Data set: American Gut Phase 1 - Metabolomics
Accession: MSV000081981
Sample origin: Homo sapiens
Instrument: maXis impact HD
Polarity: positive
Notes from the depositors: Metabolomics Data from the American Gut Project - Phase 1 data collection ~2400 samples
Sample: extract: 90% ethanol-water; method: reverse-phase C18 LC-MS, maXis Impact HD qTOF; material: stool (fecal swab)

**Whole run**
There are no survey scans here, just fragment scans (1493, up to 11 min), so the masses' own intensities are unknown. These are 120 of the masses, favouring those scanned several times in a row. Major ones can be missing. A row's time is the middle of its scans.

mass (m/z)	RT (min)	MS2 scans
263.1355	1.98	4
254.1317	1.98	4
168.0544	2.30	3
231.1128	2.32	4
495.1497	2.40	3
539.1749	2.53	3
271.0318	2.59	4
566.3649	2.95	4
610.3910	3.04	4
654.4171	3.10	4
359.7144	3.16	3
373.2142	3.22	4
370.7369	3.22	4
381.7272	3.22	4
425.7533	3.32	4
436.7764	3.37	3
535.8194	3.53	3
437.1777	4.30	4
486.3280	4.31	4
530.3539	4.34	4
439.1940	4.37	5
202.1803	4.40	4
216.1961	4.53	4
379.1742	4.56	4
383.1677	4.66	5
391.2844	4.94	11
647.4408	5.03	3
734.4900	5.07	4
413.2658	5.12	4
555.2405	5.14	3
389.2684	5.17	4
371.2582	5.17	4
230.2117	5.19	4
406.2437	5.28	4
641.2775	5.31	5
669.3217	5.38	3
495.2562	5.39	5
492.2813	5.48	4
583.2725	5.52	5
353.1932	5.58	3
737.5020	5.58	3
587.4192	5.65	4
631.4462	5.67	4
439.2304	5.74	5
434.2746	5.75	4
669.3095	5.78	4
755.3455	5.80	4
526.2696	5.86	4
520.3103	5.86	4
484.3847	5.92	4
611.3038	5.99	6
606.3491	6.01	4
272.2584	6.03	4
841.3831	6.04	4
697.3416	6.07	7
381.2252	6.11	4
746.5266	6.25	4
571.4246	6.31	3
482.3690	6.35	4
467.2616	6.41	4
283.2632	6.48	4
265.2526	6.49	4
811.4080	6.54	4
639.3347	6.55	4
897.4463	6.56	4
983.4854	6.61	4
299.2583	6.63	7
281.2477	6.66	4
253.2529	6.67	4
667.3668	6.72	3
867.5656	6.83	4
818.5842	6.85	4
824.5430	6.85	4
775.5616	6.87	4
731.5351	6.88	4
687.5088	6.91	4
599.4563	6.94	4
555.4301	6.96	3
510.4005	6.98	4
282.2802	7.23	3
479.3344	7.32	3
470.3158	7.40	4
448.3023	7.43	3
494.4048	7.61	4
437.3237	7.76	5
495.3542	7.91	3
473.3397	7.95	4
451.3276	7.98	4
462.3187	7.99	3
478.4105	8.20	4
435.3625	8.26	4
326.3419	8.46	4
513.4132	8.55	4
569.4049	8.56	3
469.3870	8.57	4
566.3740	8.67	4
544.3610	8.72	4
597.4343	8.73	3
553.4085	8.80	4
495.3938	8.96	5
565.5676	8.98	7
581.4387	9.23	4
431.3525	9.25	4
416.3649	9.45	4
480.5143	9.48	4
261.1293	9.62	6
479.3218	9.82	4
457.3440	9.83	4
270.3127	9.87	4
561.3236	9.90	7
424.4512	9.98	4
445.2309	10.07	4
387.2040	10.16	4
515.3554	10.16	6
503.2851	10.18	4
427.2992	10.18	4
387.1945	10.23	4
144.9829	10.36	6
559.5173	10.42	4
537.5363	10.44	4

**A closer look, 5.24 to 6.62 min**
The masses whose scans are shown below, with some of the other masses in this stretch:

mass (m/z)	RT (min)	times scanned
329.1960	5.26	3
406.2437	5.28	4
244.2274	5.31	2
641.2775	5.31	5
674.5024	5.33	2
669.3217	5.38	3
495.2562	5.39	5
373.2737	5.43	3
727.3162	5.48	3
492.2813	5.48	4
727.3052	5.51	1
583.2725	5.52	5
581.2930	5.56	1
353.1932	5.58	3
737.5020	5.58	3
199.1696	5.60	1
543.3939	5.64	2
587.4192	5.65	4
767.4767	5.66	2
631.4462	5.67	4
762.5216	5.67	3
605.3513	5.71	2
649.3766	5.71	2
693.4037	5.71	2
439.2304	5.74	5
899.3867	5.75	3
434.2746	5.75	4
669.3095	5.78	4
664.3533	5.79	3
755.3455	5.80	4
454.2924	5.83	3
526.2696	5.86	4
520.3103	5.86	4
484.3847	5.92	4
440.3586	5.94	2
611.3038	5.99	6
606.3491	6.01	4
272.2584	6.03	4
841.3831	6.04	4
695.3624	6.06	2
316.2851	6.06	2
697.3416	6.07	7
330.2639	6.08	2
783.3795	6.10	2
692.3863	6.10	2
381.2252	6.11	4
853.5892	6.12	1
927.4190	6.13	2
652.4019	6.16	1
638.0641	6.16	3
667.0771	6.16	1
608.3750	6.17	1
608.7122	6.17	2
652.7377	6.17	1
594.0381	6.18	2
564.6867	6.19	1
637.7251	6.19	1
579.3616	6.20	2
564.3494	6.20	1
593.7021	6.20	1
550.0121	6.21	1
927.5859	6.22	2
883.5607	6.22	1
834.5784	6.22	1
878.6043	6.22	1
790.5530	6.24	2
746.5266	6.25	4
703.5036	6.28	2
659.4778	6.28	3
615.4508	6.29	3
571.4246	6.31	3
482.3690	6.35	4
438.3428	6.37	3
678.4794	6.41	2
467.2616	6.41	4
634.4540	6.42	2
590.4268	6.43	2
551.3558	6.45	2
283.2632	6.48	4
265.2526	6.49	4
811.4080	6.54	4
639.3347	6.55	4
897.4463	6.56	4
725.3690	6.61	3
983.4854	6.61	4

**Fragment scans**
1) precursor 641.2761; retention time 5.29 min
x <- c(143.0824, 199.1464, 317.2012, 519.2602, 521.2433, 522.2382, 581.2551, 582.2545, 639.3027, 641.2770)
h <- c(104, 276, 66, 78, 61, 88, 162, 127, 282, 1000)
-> Tentative composition C29H46NaO14+. This scan alone may not settle the call.

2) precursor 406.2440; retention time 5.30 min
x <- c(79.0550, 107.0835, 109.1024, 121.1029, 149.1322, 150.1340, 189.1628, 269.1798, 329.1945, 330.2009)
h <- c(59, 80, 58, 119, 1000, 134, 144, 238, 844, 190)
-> Tentative composition C19H36NO8+. This scan alone may not settle the call.
Peak formulas, by exact mass:
- 329.1945: C17H29O6+ (loss of C2H7NO2)
- 189.1628: C14H21+
- 149.1322: C11H17+
- 79.0550: C6H7+

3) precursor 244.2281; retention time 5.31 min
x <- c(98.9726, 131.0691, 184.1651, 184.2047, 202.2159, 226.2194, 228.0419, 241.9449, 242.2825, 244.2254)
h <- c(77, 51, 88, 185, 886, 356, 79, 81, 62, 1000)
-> [M+H]+ of C14H29NO2; probably N-lauroylethanolamine, CCCCCCCCCCCC(=O)NCCO or a near isomer. This scan alone may not settle the call.
Peak formulas, by exact mass:
- 244.2254: C14H30NO2+ precursor
- 202.2159: C12H28NO+ (loss of C2H2O)
- 184.2047: C12H26N+ (loss of C2H4O2)

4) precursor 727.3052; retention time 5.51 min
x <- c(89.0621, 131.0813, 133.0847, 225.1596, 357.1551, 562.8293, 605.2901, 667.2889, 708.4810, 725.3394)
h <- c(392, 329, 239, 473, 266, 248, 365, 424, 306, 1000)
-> By mass alone: 131.0813 C5H11N2O2+. No formula scored well. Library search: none.

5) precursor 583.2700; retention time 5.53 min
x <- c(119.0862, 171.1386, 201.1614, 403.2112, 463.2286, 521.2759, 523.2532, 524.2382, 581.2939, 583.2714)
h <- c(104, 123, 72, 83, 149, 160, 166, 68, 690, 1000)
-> Tentative composition C27H44NaO12+. This scan alone may not settle the call.

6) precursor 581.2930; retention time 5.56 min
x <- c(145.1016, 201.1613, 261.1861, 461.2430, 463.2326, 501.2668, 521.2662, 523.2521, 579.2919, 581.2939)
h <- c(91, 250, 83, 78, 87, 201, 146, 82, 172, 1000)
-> Tentative composition C28H46NaO11+. This scan alone may not settle the call.

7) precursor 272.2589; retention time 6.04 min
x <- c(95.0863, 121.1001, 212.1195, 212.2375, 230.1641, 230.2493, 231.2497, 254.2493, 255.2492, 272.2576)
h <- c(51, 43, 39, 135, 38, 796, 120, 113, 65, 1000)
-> Composition C16H34NO2+; not identified further. This scan alone may not settle the call.

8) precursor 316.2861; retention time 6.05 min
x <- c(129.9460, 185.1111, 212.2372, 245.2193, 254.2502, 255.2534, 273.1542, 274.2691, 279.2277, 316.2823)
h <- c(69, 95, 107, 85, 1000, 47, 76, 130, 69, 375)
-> Composition C18H38NO3+; not identified further. This scan alone may not settle the call.

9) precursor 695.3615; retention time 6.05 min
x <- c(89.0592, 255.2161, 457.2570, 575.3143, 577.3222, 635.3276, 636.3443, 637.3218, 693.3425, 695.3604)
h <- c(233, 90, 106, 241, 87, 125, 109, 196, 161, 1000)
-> Tentative composition C36H55O13+. This scan alone may not settle the call.

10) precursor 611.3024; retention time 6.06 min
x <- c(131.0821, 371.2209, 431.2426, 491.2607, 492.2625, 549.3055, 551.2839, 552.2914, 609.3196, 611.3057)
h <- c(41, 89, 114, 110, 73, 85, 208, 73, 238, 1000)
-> Tentative composition C29H48NaO12+. This scan alone may not settle the call.
Peak formulas, by exact mass:
- 611.3057: C29H48NaO12+ precursor
- 549.3055: C28H46NaO9+ (loss of CH2O3)
- 371.2209: C21H32NaO4+

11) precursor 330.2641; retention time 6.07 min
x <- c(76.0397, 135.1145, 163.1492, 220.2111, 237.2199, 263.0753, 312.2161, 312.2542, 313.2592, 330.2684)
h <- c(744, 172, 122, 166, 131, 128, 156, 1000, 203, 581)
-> Precursor loses H2O to 312.2542. Tentative formulas, best first: C18H36NO4+ 0.92. If right, neutral C18H35NO4, [M+H]+. Assuming C18H36NO4+: fragments: 312.2542 C18H34NO3+, 237.2199 C16H29O+, 76.0397 C2H6NO2+. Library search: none.

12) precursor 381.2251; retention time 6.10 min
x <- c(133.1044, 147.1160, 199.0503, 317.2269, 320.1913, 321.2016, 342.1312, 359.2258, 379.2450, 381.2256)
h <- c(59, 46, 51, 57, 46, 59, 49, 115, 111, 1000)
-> Tentative composition C19H34NaO6+. This scan alone may not settle the call.

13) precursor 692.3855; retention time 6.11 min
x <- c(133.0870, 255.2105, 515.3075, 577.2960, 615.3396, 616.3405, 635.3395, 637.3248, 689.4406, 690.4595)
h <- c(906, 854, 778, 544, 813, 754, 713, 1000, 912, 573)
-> Tentative composition C33H58NO14+. This scan alone may not settle the call.

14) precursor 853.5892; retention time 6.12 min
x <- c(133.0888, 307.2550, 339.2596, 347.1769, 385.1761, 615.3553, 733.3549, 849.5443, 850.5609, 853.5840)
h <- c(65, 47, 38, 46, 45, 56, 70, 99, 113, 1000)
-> Tentative composition C42H86NaO15+. Another ion of the same compound would help confirm this.

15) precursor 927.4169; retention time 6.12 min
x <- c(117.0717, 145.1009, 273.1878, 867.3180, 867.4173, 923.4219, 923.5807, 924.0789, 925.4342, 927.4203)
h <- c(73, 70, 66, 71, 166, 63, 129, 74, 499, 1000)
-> Tentative composition C43H68NaO20+. This scan alone may not settle the call.

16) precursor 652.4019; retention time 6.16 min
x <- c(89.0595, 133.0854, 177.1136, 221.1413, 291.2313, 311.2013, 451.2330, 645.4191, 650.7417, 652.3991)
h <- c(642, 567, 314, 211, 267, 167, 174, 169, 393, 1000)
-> By mass alone: 89.0595 C4H9O2+. No formula scored well. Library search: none.

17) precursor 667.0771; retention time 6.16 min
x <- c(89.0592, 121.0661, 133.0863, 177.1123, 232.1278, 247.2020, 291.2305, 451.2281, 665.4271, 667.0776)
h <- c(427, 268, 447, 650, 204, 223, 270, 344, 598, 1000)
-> By mass alone: 133.0863 C6H13O3+, 89.0592 C4H9O2+. No formula scored well. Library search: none.

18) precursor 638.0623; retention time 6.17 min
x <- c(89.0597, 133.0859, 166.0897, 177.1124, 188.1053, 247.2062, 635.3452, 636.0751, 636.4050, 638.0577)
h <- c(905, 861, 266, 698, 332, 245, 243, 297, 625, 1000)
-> By mass alone: 133.0859 C6H13O3+, 89.0597 C4H9O2+. No formula scored well. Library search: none.

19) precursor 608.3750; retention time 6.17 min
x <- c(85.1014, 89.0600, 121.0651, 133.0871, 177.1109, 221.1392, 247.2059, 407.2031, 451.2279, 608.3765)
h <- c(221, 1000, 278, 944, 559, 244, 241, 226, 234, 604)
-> By mass alone: 121.0651 C8H9O+, 89.0600 C4H9O2+, 85.1014 C6H13+. No formula scored well. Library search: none.

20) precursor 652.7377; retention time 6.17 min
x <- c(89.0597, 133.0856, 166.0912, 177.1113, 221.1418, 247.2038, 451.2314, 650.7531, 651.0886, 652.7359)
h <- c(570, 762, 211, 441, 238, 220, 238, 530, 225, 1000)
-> By mass alone: 89.0597 C4H9O2+. No formula scored well. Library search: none.

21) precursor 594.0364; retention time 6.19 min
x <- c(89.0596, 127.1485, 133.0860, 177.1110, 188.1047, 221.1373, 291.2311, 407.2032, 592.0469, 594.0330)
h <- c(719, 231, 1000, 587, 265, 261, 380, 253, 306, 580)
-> By mass alone: 133.0860 C6H13O3+, 127.1485 C9H19+, 89.0596 C4H9O2+. No formula scored well. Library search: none.

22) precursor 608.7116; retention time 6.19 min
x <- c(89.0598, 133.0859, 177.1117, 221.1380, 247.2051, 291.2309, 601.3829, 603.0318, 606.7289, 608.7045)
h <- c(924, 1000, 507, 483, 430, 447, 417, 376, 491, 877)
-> By mass alone: 133.0859 C6H13O3+, 89.0598 C4H9O2+. No formula scored well. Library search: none.

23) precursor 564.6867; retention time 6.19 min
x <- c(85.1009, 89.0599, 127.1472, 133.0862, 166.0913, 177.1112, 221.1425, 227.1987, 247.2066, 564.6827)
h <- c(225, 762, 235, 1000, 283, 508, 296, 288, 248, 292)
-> By mass alone: 133.0862 C6H13O3+, 127.1472 C9H19+, 89.0599 C4H9O2+, 85.1009 C6H13+. No formula scored well. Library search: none.

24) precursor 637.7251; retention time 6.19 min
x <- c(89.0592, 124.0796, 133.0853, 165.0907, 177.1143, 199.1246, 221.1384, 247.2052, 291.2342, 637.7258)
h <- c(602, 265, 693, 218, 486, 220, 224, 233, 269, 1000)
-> By mass alone: 89.0592 C4H9O2+. No formula scored well. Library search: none.

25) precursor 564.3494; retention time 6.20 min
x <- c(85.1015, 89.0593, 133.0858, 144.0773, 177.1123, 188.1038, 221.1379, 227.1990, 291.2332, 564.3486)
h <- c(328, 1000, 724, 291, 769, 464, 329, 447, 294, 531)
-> By mass alone: 133.0858 C6H13O3+, 89.0593 C4H9O2+, 85.1015 C6H13+. No formula scored well. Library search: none.

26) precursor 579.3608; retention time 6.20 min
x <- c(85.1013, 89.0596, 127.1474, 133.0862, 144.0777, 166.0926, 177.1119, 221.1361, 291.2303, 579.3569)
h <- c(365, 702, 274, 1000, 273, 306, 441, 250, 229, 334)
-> By mass alone: 133.0862 C6H13O3+, 127.1474 C9H19+, 89.0596 C4H9O2+, 85.1013 C6H13+. No formula scored well. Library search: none.

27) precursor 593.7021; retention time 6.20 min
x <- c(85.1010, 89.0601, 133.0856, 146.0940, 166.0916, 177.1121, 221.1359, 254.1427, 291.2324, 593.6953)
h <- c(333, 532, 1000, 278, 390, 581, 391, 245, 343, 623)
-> By mass alone: 89.0601 C4H9O2+, 85.1010 C6H13+. No formula scored well. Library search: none.

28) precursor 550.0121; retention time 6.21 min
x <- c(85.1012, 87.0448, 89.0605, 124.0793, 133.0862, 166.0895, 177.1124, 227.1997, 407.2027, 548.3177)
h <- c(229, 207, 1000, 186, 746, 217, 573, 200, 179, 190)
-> By mass alone: 133.0862 C6H13O3+, 89.0605 C4H9O2+, 87.0448 C4H7O2+, 85.1012 C6H13+. No formula scored well. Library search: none.

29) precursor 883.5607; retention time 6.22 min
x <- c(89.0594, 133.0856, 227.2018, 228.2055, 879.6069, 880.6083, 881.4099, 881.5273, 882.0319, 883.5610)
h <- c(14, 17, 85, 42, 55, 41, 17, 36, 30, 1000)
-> Tentative composition C42H84NaO17+.

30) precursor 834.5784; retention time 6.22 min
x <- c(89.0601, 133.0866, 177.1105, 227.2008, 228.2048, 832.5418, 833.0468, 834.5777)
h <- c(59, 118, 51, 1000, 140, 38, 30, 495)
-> [M+NH4]+ of C40H80O16; probably CCCCCCCCCCCC(=O)OCCOCCOCCOCCOCCOCCOCCOCCOCCOCCOCCOCCOCCOCCO or a near isomer. Likely class: Fatty Acyls.
Peak formulas, by exact mass:
- 834.5777: C40H84NO16+ precursor
- 227.2008: C14H27O2+
- 133.0866: C6H13O3+
- 89.0601: C4H9O2+

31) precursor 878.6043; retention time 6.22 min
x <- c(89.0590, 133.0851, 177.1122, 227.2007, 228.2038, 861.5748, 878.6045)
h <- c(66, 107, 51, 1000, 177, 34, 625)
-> [M+NH4]+ of C42H84O17; probably CCCCCCCCCCCC(=O)OCCOCCOCCOCCOCCOCCOCCOCCOCCOCCOCCOCCOCCOCCOCCO or a near isomer. Likely class: Fatty Acyls.
Peak formulas, by exact mass:
- 878.6045: C42H88NO17+ precursor
- 227.2007: C14H27O2+
- 177.1122: C8H17O4+
- 133.0851: C6H13O3+
- 89.0590: C4H9O2+

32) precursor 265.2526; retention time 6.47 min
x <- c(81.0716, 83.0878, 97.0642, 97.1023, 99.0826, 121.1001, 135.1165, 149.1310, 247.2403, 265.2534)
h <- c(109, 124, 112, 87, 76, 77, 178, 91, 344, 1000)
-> Composition C18H33O+; not identified further.

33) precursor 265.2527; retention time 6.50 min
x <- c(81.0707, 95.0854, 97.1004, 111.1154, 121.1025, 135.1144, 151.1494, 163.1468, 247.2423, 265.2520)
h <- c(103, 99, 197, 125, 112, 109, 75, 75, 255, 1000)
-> Composition C18H33O+; not identified further. This scan alone may not settle the call.

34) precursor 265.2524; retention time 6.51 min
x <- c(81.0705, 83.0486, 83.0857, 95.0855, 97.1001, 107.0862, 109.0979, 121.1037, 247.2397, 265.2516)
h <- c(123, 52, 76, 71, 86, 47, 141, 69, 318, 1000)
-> Composition C18H33O+; not identified further. This scan alone may not settle the call.

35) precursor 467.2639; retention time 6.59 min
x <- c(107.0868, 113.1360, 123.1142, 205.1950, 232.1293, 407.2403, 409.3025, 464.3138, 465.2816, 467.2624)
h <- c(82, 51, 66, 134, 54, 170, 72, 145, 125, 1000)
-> Tentative composition C25H39O8+. This scan alone may not settle the call.

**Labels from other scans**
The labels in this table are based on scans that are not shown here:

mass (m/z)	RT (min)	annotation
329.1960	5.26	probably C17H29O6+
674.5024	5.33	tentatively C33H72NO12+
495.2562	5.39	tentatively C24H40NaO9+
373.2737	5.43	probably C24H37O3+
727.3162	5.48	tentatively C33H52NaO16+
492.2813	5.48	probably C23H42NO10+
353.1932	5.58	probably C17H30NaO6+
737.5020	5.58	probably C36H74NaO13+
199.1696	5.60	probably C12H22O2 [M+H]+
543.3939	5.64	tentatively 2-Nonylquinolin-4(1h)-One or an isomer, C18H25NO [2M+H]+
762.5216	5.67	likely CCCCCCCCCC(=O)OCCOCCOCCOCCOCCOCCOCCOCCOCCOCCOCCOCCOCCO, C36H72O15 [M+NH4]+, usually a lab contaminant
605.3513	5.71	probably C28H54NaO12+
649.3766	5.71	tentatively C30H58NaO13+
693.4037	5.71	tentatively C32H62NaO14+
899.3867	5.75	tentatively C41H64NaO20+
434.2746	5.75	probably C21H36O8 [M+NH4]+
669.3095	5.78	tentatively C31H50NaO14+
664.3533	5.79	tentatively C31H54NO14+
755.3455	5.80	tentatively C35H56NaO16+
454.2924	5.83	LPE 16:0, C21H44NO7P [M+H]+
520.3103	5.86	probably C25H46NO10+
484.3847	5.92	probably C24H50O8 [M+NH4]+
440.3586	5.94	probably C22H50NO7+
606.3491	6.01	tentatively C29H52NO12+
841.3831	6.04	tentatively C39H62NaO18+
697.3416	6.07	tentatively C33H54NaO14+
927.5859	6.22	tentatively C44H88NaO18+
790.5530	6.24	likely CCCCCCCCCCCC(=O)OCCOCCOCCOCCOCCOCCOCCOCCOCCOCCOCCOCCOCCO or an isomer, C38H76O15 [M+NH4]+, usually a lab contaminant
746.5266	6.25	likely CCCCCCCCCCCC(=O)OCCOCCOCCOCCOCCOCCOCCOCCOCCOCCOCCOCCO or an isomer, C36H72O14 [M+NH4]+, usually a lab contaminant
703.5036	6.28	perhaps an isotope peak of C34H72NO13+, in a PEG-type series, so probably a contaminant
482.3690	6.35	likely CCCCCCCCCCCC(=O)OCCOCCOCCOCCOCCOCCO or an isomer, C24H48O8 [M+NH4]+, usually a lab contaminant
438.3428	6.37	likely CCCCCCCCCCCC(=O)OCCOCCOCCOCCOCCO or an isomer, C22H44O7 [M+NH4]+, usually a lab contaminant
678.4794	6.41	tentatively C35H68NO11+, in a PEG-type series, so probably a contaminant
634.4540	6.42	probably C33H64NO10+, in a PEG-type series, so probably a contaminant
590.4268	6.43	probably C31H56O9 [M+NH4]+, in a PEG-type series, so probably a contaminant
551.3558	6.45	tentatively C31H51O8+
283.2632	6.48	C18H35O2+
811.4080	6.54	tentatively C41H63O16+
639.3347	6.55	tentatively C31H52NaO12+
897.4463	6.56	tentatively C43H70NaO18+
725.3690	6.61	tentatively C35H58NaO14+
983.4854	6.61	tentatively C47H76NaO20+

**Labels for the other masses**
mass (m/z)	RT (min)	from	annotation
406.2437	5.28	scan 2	tentatively C19H36NO8+
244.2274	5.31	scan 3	likely N-lauroylethanolamine or an isomer, C14H29NO2 [M+H]+
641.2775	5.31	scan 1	tentatively C29H46NaO14+
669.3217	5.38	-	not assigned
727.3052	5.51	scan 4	not assigned
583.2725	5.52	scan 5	tentatively C27H44NaO12+
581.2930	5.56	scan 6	tentatively C28H46NaO11+
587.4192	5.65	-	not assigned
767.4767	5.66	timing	probably [M+Na]+ of the molecule that gives 762.5216 (C36H72O15), usually a lab contaminant
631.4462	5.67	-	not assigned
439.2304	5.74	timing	probably [M+Na]+ of the molecule that gives 434.2746 (C21H36O8)
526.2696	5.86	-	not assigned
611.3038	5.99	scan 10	tentatively C29H48NaO12+
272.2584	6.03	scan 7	probably C16H34NO2+
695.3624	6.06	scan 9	tentatively C36H55O13+
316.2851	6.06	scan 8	probably C18H38NO3+
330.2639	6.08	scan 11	not assigned
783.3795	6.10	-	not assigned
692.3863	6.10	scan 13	tentatively C33H58NO14+
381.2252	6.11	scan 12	tentatively C19H34NaO6+
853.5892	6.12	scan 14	tentatively C42H86NaO15+
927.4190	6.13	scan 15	tentatively C43H68NaO20+
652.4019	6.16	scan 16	not assigned
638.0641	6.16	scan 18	not assigned
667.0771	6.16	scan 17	not assigned
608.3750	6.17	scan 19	not assigned
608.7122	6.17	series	probably an ethoxylated polymer, one of a series with steps of C2H4O
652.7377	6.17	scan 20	not assigned
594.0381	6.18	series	probably an ethoxylated polymer, one of a series with steps of C2H4O
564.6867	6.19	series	probably an ethoxylated polymer, one of a series with steps of C2H4O
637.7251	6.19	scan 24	not assigned
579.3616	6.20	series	probably an ethoxylated polymer, one of a series with steps of C2H4O
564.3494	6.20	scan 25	not assigned
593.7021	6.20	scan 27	not assigned
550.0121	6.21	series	probably an ethoxylated polymer, one of a series with steps of C2H4O
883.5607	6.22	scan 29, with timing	probably [M+Na]+ of the molecule that gives 878.6043 (C42H84O17), usually a lab contaminant
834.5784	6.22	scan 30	likely CCCCCCCCCCCC(=O)OCCOCCOCCOCCOCCOCCOCCOCCOCCOCCOCCOCCOCCOCCO or an isomer, C40H80O16 [M+NH4]+, usually a lab contaminant
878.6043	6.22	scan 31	likely CCCCCCCCCCCC(=O)OCCOCCOCCOCCOCCOCCOCCOCCOCCOCCOCCOCCOCCOCCOCCO or an isomer, C42H84O17 [M+NH4]+, usually a lab contaminant
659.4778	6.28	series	probably an ethoxylated polymer, one of a series with steps of C2H4O
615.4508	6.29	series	probably an ethoxylated polymer, one of a series with steps of C2H4O
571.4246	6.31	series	probably an ethoxylated polymer, one of a series with steps of C2H4O
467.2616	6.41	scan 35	tentatively C25H39O8+
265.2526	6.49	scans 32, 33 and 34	probably C18H33O+

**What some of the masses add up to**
- At 5.67 min, 2 masses probably come from one molecule, likely CCCCCCCCCC(=O)OCCOCCOCCOCCOCCOCCOCCOCCOCCOCCOCCOCCOCCO (C36H72O15), usually a lab contaminant: 762.5216 [M+NH4]+ and 767.4767 [M+Na]+.
- At 5.75 min, 2 masses probably come from one molecule, C21H36O8: 434.2746 [M+NH4]+ and 439.2304 [M+Na]+.
- At 6.22 min, 2 masses probably come from one molecule, likely CCCCCCCCCCCC(=O)OCCOCCOCCOCCOCCOCCOCCOCCOCCOCCOCCOCCOCCOCCOCCO or an isomer (C42H84O17), usually a lab contaminant: 878.6043 [M+NH4]+ and 883.5607 [M+Na]+.